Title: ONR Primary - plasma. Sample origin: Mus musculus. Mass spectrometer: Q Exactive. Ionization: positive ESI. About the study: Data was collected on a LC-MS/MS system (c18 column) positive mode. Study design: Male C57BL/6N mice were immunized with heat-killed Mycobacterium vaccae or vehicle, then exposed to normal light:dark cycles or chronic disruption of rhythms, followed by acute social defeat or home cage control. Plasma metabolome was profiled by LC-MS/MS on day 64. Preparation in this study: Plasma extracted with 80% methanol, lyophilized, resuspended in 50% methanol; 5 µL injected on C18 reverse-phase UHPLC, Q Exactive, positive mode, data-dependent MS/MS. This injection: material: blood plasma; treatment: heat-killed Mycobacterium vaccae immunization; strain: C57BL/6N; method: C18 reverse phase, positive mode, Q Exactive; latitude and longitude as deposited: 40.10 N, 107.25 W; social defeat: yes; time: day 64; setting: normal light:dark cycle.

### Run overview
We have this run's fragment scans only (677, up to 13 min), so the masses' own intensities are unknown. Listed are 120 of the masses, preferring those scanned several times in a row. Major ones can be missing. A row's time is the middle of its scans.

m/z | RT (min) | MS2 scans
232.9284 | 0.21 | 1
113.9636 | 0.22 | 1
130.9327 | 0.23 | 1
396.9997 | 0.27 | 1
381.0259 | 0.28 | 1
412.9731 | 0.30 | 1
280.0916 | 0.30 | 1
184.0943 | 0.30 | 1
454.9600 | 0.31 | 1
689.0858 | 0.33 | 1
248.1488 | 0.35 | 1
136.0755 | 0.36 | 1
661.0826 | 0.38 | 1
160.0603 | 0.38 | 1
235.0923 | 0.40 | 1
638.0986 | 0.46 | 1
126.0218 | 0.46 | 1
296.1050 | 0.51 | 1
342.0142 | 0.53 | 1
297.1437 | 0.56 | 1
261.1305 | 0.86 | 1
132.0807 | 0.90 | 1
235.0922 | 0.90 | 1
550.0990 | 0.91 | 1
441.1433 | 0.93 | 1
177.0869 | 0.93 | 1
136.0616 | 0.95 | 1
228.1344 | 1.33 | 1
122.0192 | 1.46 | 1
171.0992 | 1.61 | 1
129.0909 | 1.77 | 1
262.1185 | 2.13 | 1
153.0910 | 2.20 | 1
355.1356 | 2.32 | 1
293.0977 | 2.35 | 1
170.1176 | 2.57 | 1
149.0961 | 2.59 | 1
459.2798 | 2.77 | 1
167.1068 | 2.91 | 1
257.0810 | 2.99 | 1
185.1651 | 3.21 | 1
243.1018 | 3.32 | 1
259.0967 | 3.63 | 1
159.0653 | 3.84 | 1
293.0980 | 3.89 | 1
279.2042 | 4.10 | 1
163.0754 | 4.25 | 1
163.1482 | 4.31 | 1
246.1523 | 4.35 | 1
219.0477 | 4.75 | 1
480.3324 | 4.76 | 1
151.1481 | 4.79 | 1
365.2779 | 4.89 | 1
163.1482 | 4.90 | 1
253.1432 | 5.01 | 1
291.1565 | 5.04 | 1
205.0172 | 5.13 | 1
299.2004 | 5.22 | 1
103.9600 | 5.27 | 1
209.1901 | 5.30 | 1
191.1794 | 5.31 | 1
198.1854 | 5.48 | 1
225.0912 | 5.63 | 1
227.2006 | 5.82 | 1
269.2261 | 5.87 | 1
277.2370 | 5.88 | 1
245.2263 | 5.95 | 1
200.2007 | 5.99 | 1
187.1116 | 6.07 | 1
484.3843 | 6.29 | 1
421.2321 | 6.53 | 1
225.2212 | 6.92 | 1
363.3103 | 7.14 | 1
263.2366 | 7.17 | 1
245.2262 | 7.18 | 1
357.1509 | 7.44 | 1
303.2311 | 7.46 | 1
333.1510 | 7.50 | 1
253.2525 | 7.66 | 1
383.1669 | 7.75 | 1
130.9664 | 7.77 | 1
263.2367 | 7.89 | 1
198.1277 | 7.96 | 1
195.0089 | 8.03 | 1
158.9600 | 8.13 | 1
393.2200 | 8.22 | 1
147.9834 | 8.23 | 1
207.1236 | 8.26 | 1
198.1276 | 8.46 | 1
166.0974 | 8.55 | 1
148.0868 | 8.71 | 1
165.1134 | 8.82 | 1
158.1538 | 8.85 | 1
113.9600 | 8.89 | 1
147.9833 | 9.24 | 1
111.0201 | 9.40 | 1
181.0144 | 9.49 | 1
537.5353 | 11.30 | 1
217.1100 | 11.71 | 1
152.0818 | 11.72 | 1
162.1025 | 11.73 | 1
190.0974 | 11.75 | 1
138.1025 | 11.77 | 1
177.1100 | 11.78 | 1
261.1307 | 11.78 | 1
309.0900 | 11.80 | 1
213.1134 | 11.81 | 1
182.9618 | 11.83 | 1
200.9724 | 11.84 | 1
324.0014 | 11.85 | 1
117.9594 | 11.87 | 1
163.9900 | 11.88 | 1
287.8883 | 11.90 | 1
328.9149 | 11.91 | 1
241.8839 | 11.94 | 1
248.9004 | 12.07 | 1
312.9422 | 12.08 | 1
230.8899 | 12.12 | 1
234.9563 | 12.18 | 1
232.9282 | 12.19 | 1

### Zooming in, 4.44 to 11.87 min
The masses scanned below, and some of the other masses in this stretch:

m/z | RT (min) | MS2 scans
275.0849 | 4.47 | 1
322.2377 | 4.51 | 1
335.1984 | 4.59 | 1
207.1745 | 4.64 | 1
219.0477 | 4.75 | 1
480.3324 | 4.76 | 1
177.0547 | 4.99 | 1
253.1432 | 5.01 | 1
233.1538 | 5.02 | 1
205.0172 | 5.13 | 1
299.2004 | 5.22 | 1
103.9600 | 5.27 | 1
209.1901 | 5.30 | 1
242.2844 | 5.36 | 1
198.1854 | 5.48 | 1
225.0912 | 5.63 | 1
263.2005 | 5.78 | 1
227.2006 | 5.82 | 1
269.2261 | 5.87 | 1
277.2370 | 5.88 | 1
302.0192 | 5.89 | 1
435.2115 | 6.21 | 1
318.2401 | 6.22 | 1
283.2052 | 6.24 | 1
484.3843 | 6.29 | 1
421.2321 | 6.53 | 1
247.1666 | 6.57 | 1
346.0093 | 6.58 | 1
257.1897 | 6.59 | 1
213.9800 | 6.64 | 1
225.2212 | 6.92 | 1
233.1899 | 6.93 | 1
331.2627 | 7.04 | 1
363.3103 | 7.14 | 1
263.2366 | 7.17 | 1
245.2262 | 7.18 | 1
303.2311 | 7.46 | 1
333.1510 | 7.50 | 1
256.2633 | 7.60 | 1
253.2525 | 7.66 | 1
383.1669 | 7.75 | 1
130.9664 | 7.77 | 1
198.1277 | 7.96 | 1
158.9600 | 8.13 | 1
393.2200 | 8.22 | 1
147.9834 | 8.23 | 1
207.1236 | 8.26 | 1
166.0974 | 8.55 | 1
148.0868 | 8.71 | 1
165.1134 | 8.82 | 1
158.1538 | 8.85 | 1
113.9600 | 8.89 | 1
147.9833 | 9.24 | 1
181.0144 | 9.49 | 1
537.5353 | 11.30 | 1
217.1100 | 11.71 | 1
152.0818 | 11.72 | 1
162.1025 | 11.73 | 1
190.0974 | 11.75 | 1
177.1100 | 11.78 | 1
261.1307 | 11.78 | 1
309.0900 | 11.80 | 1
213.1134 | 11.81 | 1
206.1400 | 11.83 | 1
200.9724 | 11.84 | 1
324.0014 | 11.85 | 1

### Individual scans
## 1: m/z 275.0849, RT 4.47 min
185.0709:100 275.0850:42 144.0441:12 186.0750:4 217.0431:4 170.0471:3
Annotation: Level 4: C14H14N2O2S | [M+H]+.
Fragment ions:
- 144.0441 C9H6NO+ loss of C5H9NOS
- 185.0709 C11H9N2O+ loss of C3H6OS
- 275.0850 C14H15N2O2S+ (precursor)

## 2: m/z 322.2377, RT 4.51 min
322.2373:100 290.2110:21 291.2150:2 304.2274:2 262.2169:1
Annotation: Ion C19H32NO3+, likely [M+H]+ of C19H31NO3; structure open.
Fragment ions:
- 262.2169 C17H28NO+ loss of C2H4O2
- 290.2110 C18H28NO2+ loss of CH4O
- 304.2274 C19H30NO2+ loss of H2O
- 322.2373 C19H32NO3+ (precursor)

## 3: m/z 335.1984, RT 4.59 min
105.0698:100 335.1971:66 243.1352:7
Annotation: Ion C19H23N6+, likely [M+H]+ of C19H22N6; structure open.
Fragment ions:
- 105.0698 C8H9+
- 243.1352 C12H15N6+ loss of C7H8
- 335.1971 C19H23N6+ (precursor)
Ranked candidates for C19H22N6 [M+H]+:
- 2-N,4-N-bis(2-phenylethyl)-1,3,5-triazine-2,4,6-triamine, Nc1nc(NCCc2ccccc2)nc(NCCc2ccccc2)n1, p=0.05
- Cc1ccccc1CNc1nc(N)nc(NCc2ccccc2C)n1 (in silico), p=0.05
- Cc1ccc(CNc2nc(N)nc(NCc3ccc(C)cc3)n2)cc1 (in silico), p=0.03
- other, p=0.87

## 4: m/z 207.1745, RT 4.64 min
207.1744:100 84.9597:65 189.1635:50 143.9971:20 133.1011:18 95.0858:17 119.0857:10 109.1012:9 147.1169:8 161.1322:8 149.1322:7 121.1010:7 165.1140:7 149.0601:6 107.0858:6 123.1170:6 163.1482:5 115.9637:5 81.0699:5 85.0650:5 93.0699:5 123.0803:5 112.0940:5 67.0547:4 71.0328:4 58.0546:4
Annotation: Ion formula C14H23O+; adduct and structure open.
Fragment ions:
- 67.0547 C5H7+ loss of C9H16O
- 81.0699 C6H9+ loss of C8H14O
- 85.0650 C5H9O+ loss of C9H14
- 93.0699 C7H9+ loss of C7H14O
- 95.0858 C7H11+ loss of C7H12O
- 107.0858 C8H11+ loss of C6H12O
- 109.1012 C8H13+ loss of C6H10O
- 119.0857 C9H11+ loss of C5H12O
- 121.1010 C9H13+ loss of C5H10O
- 123.0803 C8H11O+ loss of C6H12
- 123.1170 C9H15+ loss of C5H8O
- 133.1011 C10H13+ loss of C4H10O
- 147.1169 C11H15+ loss of C3H8O
- 149.1322 C11H17+ loss of C3H6O
- 161.1322 C12H17+ loss of C2H6O
- 163.1482 C12H19+ loss of C2H4O
- 189.1635 C14H21+ loss of H2O
- 207.1744 C14H23O+ (precursor)

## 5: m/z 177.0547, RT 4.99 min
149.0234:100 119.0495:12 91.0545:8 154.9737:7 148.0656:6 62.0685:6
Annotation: Ion formula C10H9O3+; adduct and structure open.
Fragment ions:
- 91.0545 C7H7+ loss of C3H2O3
- 119.0495 C8H7O+ loss of C2H2O2
- 149.0234 C8H5O3+ loss of C2H4

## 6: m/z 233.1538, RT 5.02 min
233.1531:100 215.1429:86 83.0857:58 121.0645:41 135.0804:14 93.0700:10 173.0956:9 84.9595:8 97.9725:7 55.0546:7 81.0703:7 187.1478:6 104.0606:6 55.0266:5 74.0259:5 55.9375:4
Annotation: Ion formula C15H21O2+; adduct and structure open.
Fragment ions:
- 55.0546 C4H7+ loss of C11H14O2
- 81.0703 C6H9+ loss of C9H12O2
- 83.0857 C6H11+ loss of C9H10O2
- 93.0700 C7H9+ loss of C8H12O2
- 121.0645 C8H9O+ loss of C7H12O
- 135.0804 C9H11O+ loss of C6H10O
- 173.0956 C12H13O+ loss of C3H8O
- 187.1478 C14H19+ loss of CH2O2
- 215.1429 C15H19O+ loss of H2O
- 233.1531 C15H21O2+ (precursor)

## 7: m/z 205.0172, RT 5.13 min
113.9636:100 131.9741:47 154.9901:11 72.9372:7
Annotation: Likely inorganic or metal-containing ion.

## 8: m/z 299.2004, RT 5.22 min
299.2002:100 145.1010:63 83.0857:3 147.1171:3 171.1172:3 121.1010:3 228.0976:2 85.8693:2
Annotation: Ion formula C20H27O2+; adduct and structure open.
Fragment ions:
- 83.0857 C6H11+
- 121.1010 C9H13+ loss of C11H14O2
- 145.1010 C11H13+ loss of C9H14O2
- 147.1171 C11H15+ loss of C9H12O2
- 171.1172 C13H15+ loss of C7H12O2
- 299.2002 C20H27O2+ (precursor)

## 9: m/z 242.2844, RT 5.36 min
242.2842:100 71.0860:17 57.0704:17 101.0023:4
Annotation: Ion formula C16H36N+; adduct and structure open.
Fragment ions:
- 57.0704 C4H9+ loss of C12H27N
- 71.0860 C5H11+ loss of C11H25N
- 242.2842 C16H36N+ (precursor)

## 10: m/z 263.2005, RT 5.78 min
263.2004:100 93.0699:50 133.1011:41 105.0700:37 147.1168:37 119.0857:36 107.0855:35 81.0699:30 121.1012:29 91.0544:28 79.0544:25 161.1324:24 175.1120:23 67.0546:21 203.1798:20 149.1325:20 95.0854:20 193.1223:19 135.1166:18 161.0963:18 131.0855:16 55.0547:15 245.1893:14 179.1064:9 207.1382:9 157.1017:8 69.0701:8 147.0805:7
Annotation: Ion formula C17H27O2+; adduct and structure open.
Fragment ions:
- 55.0547 C4H7+
- 67.0546 C5H7+ loss of C12H20O2
- 69.0701 C5H9+ loss of C12H18O2
- 79.0544 C6H7+ loss of C11H20O2
- 81.0699 C6H9+ loss of C11H18O2
- 91.0544 C7H7+ loss of C10H20O2
- 93.0699 C7H9+ loss of C10H18O2
- 95.0854 C7H11+ loss of C10H16O2
- 105.0700 C8H9+ loss of C9H18O2
- 107.0855 C8H11+ loss of C9H16O2
- 119.0857 C9H11+ loss of C8H16O2
- 121.1012 C9H13+ loss of C8H14O2
- 131.0855 C10H11+ loss of C7H16O2
- 133.1011 C10H13+ loss of C7H14O2
- 135.1166 C10H15+ loss of C7H12O2
- 147.0805 C10H11O+ loss of C7H16O
- 147.1168 C11H15+ loss of C6H12O2
- 149.1325 C11H17+ loss of C6H10O2
- 161.0963 C11H13O+ loss of C6H14O
- 161.1324 C12H17+ loss of C5H10O2
- 175.1120 C12H15O+ loss of C5H12O
- 179.1064 C11H15O2+ loss of C6H12
- 193.1223 C12H17O2+ loss of C5H10
- 203.1798 C15H23+ loss of C2H4O2
- 207.1382 C13H19O2+ loss of C4H8
- 245.1893 C17H25O+ loss of H2O
- 263.2004 C17H27O2+ (precursor)

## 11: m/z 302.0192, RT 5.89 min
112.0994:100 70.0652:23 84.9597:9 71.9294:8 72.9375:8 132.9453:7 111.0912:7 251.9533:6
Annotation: By mass alone: 70.0652 C4H8N+. Possible markers: 70.0652 (proline immonium).

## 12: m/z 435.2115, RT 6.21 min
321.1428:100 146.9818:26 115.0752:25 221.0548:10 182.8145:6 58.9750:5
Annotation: Ion C18H37NaO8P+, likely [M+Na]+ of C18H37O8P; structure open.
Fragment ions:
- 115.0752 C6H11O2+
- 146.9818 C2H5NaO4P+
- 221.0548 C6H15NaO5P+
- 321.1428 C12H27NaO6P+ loss of C6H10O2
Ranked candidates for C18H37O8P [M+Na]+:
- bis(2-butoxyethyl) 2-(4-oxobutoxy)ethyl phosphate, CCCCOCCOP(=O)(OCCOCCCC)OCCOCCCC=O, p=0.11
- CCCCOCCOP(=O)(OCCOCCCC)OCCOC(=O)CCC (in silico), p=0.08
- CCCCOCCOP(=O)(OCCOCCCC)OCCOC(=O)C(C)C (in silico), p=0.03
- other, p=0.78

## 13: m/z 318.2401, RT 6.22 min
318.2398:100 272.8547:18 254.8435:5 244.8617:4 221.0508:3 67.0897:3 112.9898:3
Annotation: Ion formula C18H33NNaO2+; adduct and structure open. Another ion of the same compound would help confirm this.

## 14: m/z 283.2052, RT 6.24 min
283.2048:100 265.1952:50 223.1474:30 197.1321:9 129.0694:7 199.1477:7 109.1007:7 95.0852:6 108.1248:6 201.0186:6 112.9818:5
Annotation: Ion formula C20H27O+; adduct and structure open.
Fragment ions:
- 95.0852 C7H11+ loss of C13H16O
- 109.1007 C8H13+ loss of C12H14O
- 129.0694 C10H9+ loss of C10H18O
- 197.1321 C15H17+ loss of C5H10O
- 199.1477 C15H19+ loss of C5H8O
- 223.1474 C17H19+ loss of C3H8O
- 265.1952 C20H25+ loss of H2O
- 283.2048 C20H27O+ (precursor)

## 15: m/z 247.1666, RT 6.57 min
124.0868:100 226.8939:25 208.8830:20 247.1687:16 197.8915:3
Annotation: Best ion formula, uncertain: C12H19N6+. Another ion of the same compound would help confirm this.
Fragment ions:
- 124.0868 C6H10N3+ loss of C6H9N3
- 247.1687 C12H19N6+ (precursor)

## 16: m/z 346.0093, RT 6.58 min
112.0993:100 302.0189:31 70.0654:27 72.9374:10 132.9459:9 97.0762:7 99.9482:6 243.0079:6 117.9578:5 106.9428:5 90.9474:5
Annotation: Precursor loses CO2 to 302.0189. By mass alone: 97.0762 C5H9N2+, 70.0654 C4H8N+. Possible markers: 70.0654 (proline immonium).

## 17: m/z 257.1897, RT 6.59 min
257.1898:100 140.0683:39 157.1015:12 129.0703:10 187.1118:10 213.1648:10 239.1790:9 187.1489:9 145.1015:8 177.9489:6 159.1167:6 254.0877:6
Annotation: Ion formula C18H25O+; adduct and structure open.
Fragment ions:
- 129.0703 C10H9+ loss of C8H16O
- 145.1015 C11H13+ loss of C7H12O
- 157.1015 C12H13+ loss of C6H12O
- 159.1167 C12H15+ loss of C6H10O
- 187.1118 C13H15O+ loss of C5H10
- 187.1489 C14H19+ loss of C4H6O
- 239.1790 C18H23+ loss of H2O
- 257.1898 C18H25O+ (precursor)

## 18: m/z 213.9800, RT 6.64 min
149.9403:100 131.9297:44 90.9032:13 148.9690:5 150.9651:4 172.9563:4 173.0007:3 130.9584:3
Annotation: Likely inorganic or metal-containing ion.

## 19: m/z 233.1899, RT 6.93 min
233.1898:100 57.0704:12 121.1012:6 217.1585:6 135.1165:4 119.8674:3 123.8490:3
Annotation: Ion formula C16H25O+; adduct and structure open.
Fragment ions:
- 57.0704 C4H9+ loss of C12H16O
- 121.1012 C9H13+ loss of C7H12O
- 135.1165 C10H15+ loss of C6H10O
- 217.1585 C15H21O+ loss of CH4
- 233.1898 C16H25O+ (precursor)

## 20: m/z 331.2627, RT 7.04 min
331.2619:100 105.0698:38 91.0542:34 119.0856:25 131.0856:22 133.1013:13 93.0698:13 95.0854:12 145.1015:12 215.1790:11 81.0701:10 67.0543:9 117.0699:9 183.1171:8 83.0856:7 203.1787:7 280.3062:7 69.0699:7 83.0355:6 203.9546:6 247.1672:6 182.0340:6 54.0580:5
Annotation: Ion formula C22H35O2+; adduct and structure open.
Fragment ions:
- 67.0543 C5H7+
- 69.0699 C5H9+
- 81.0701 C6H9+
- 83.0856 C6H11+
- 91.0542 C7H7+
- 93.0698 C7H9+
- 95.0854 C7H11+
- 105.0698 C8H9+
- 117.0699 C9H9+
- 119.0856 C9H11+
- 131.0856 C10H11+
- 133.1013 C10H13+ loss of C12H22O2
- 145.1015 C11H13+ loss of C11H22O2
- 203.1787 C15H23+ loss of C7H12O2
- 215.1790 C16H23+ loss of C6H12O2
- 331.2619 C22H35O2+ (precursor)

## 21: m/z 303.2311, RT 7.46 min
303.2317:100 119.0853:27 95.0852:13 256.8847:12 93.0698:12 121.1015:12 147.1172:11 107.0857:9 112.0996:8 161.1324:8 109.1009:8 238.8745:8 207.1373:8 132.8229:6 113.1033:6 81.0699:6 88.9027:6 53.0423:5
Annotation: Ion formula C20H31O2+; adduct and structure open.
Fragment ions:
- 81.0699 C6H9+
- 93.0698 C7H9+
- 95.0852 C7H11+
- 107.0857 C8H11+ loss of C12H20O2
- 109.1009 C8H13+ loss of C12H18O2
- 119.0853 C9H11+ loss of C11H20O2
- 121.1015 C9H13+ loss of C11H18O2
- 147.1172 C11H15+ loss of C9H16O2
- 161.1324 C12H17+ loss of C8H14O2
- 207.1373 C13H19O2+ loss of C7H12
- 303.2317 C20H31O2+ (precursor)

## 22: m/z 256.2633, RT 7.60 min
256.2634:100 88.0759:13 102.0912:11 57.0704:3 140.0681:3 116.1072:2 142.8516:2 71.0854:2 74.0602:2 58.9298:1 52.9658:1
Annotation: [M+H]+ of C16H33NO: Palmitamide, CCCCCCCCCCCCCCCC(N)=O, or an isomer much like it.
Fragment ions:
- 57.0704 C4H9+ loss of C12H25NO
- 71.0854 C5H11+ loss of C11H23NO
- 74.0602 C3H8NO+ loss of C13H26
- 88.0759 C4H10NO+ loss of C12H24
- 102.0912 C5H12NO+ loss of C11H22
- 116.1072 C6H14NO+ loss of C10H20
- 256.2634 C16H34NO+ (precursor)

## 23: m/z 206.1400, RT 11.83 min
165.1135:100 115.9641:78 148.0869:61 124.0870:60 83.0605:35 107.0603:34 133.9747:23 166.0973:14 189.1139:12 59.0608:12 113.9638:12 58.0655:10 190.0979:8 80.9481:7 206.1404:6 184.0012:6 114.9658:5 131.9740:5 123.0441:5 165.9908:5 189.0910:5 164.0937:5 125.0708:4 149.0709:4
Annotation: Ion formula C10H16N5+; adduct and structure open.
Fragment ions:
- 58.0655 C3H8N+ loss of C7H8N4
- 59.0608 C2H7N2+ loss of C8H9N3
- 83.0605 C4H7N2+ loss of C6H9N3
- 107.0603 C6H7N2+ loss of C4H9N3
- 124.0870 C6H10N3+ loss of C4H6N2
- 148.0869 C8H10N3+ loss of C2H6N2
- 164.0937 C7H10N5+ loss of C3H6
- 165.1135 C8H13N4+ loss of C2H3N
- 189.1139 C10H13N4+ loss of NH3
- 206.1404 C10H16N5+ (precursor)

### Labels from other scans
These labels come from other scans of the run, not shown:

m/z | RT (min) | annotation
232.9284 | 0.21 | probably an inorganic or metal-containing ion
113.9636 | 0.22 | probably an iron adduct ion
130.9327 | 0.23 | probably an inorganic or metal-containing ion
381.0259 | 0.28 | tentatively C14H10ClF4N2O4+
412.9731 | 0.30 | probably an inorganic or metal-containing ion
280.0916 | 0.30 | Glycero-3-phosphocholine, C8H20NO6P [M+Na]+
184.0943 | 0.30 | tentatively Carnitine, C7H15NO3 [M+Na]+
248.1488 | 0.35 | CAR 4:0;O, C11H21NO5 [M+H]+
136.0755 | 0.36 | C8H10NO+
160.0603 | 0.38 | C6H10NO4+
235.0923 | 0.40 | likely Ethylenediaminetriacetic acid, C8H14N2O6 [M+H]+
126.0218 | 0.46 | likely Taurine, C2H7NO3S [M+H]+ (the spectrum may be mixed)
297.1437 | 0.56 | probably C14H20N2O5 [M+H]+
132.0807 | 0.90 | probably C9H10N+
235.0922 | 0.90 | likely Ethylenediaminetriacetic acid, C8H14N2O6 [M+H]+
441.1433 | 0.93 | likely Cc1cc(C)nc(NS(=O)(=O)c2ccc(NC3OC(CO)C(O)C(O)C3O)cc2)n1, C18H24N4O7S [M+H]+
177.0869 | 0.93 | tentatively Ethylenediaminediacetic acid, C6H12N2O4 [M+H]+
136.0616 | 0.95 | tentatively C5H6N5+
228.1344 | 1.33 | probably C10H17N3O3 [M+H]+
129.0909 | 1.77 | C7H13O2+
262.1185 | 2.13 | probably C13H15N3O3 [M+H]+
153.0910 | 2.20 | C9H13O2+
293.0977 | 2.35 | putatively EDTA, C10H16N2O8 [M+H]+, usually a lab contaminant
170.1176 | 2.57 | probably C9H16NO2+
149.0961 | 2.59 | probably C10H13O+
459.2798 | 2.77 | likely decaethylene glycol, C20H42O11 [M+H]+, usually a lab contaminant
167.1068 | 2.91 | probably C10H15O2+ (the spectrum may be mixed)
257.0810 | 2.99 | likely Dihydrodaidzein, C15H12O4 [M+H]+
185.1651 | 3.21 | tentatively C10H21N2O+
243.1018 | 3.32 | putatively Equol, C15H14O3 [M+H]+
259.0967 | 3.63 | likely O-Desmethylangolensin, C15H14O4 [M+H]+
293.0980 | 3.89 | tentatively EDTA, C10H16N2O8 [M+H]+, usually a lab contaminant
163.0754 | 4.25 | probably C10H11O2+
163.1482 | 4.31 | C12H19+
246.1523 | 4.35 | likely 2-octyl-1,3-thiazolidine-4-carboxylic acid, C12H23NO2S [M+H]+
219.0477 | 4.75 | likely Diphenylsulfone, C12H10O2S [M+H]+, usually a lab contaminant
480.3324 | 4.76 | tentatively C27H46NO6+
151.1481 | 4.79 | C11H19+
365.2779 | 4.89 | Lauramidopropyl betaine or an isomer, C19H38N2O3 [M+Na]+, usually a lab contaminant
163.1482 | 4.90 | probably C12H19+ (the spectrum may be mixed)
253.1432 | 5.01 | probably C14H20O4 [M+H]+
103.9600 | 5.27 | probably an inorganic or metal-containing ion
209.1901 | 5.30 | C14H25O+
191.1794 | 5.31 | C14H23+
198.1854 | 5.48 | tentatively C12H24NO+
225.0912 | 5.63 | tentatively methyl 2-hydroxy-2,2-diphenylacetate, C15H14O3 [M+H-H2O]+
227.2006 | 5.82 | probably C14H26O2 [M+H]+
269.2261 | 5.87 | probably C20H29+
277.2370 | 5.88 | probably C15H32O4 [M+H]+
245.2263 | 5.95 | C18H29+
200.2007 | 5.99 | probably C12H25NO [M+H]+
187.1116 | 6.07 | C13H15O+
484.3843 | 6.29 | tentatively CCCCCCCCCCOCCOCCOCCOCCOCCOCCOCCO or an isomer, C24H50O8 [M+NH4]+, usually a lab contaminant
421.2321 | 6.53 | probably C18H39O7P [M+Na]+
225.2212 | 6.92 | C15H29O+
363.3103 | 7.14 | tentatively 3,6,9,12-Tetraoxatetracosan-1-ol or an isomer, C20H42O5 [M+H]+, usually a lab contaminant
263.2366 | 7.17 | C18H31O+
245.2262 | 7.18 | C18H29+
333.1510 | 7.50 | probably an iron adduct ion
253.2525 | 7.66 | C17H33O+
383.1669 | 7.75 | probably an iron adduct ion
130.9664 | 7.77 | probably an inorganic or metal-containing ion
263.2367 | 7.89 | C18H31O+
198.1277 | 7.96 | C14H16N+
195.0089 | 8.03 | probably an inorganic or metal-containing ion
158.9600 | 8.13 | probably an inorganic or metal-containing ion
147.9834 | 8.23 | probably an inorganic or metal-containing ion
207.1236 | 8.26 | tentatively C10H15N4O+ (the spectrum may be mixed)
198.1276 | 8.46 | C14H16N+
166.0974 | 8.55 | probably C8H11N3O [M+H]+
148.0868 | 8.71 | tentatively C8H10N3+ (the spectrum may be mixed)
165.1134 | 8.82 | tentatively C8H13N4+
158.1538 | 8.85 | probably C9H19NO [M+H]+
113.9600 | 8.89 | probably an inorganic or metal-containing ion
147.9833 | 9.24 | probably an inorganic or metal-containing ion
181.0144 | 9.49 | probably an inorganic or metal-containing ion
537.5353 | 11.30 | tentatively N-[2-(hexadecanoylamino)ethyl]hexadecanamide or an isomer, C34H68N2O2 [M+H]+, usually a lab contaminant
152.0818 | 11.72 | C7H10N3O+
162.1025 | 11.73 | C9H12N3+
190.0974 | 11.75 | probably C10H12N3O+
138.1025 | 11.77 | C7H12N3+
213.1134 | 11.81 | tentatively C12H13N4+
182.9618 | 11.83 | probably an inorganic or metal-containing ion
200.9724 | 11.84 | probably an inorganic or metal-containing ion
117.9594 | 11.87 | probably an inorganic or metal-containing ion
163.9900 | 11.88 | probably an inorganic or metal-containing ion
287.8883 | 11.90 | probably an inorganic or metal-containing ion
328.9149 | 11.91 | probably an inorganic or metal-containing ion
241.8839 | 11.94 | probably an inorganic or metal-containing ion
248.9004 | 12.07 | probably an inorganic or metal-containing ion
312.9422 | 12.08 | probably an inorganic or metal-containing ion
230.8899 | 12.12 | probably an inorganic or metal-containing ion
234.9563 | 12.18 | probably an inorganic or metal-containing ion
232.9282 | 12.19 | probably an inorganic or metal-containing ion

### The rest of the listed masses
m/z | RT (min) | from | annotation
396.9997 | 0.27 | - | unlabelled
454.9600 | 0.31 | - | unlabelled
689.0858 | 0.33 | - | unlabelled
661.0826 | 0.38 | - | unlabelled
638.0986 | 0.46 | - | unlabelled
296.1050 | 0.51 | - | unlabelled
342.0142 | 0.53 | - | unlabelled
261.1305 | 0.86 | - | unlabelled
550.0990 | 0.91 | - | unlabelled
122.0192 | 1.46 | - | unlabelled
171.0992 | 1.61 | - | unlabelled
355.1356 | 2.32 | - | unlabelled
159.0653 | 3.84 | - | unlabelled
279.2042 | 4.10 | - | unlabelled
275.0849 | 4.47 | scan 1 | probably C14H14N2O2S [M+H]+
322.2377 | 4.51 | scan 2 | probably C19H31NO3 [M+H]+
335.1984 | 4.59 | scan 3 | probably C19H22N6 [M+H]+
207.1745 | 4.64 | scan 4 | C14H23O+
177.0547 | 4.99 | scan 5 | C10H9O3+
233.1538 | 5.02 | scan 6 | C15H21O2+
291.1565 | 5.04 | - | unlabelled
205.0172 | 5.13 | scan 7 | probably an inorganic or metal-containing ion
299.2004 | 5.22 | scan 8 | C20H27O2+
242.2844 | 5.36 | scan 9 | C16H36N+
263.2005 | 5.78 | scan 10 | C17H27O2+
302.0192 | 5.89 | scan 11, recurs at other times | unlabelled (perhaps background, or a peak's tail)
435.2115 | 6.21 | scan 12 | probably C18H37O8P [M+Na]+
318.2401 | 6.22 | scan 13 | probably C18H33NNaO2+
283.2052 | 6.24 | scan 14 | C20H27O+
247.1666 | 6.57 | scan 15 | tentatively C12H19N6+
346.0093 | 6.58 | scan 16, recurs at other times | unlabelled (perhaps background, or a peak's tail)
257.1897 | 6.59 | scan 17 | C18H25O+
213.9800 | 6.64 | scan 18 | probably an inorganic or metal-containing ion
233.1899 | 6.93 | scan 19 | C16H25O+
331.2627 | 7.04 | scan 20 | C22H35O2+
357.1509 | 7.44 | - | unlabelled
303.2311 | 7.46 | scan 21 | C20H31O2+
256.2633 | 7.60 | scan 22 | Palmitamide or an isomer, C16H33NO [M+H]+, usually a lab contaminant
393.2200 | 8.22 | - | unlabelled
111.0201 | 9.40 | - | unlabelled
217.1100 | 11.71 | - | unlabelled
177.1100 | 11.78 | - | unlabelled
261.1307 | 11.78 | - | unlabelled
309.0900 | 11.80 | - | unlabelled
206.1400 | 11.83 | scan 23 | C10H16N5+
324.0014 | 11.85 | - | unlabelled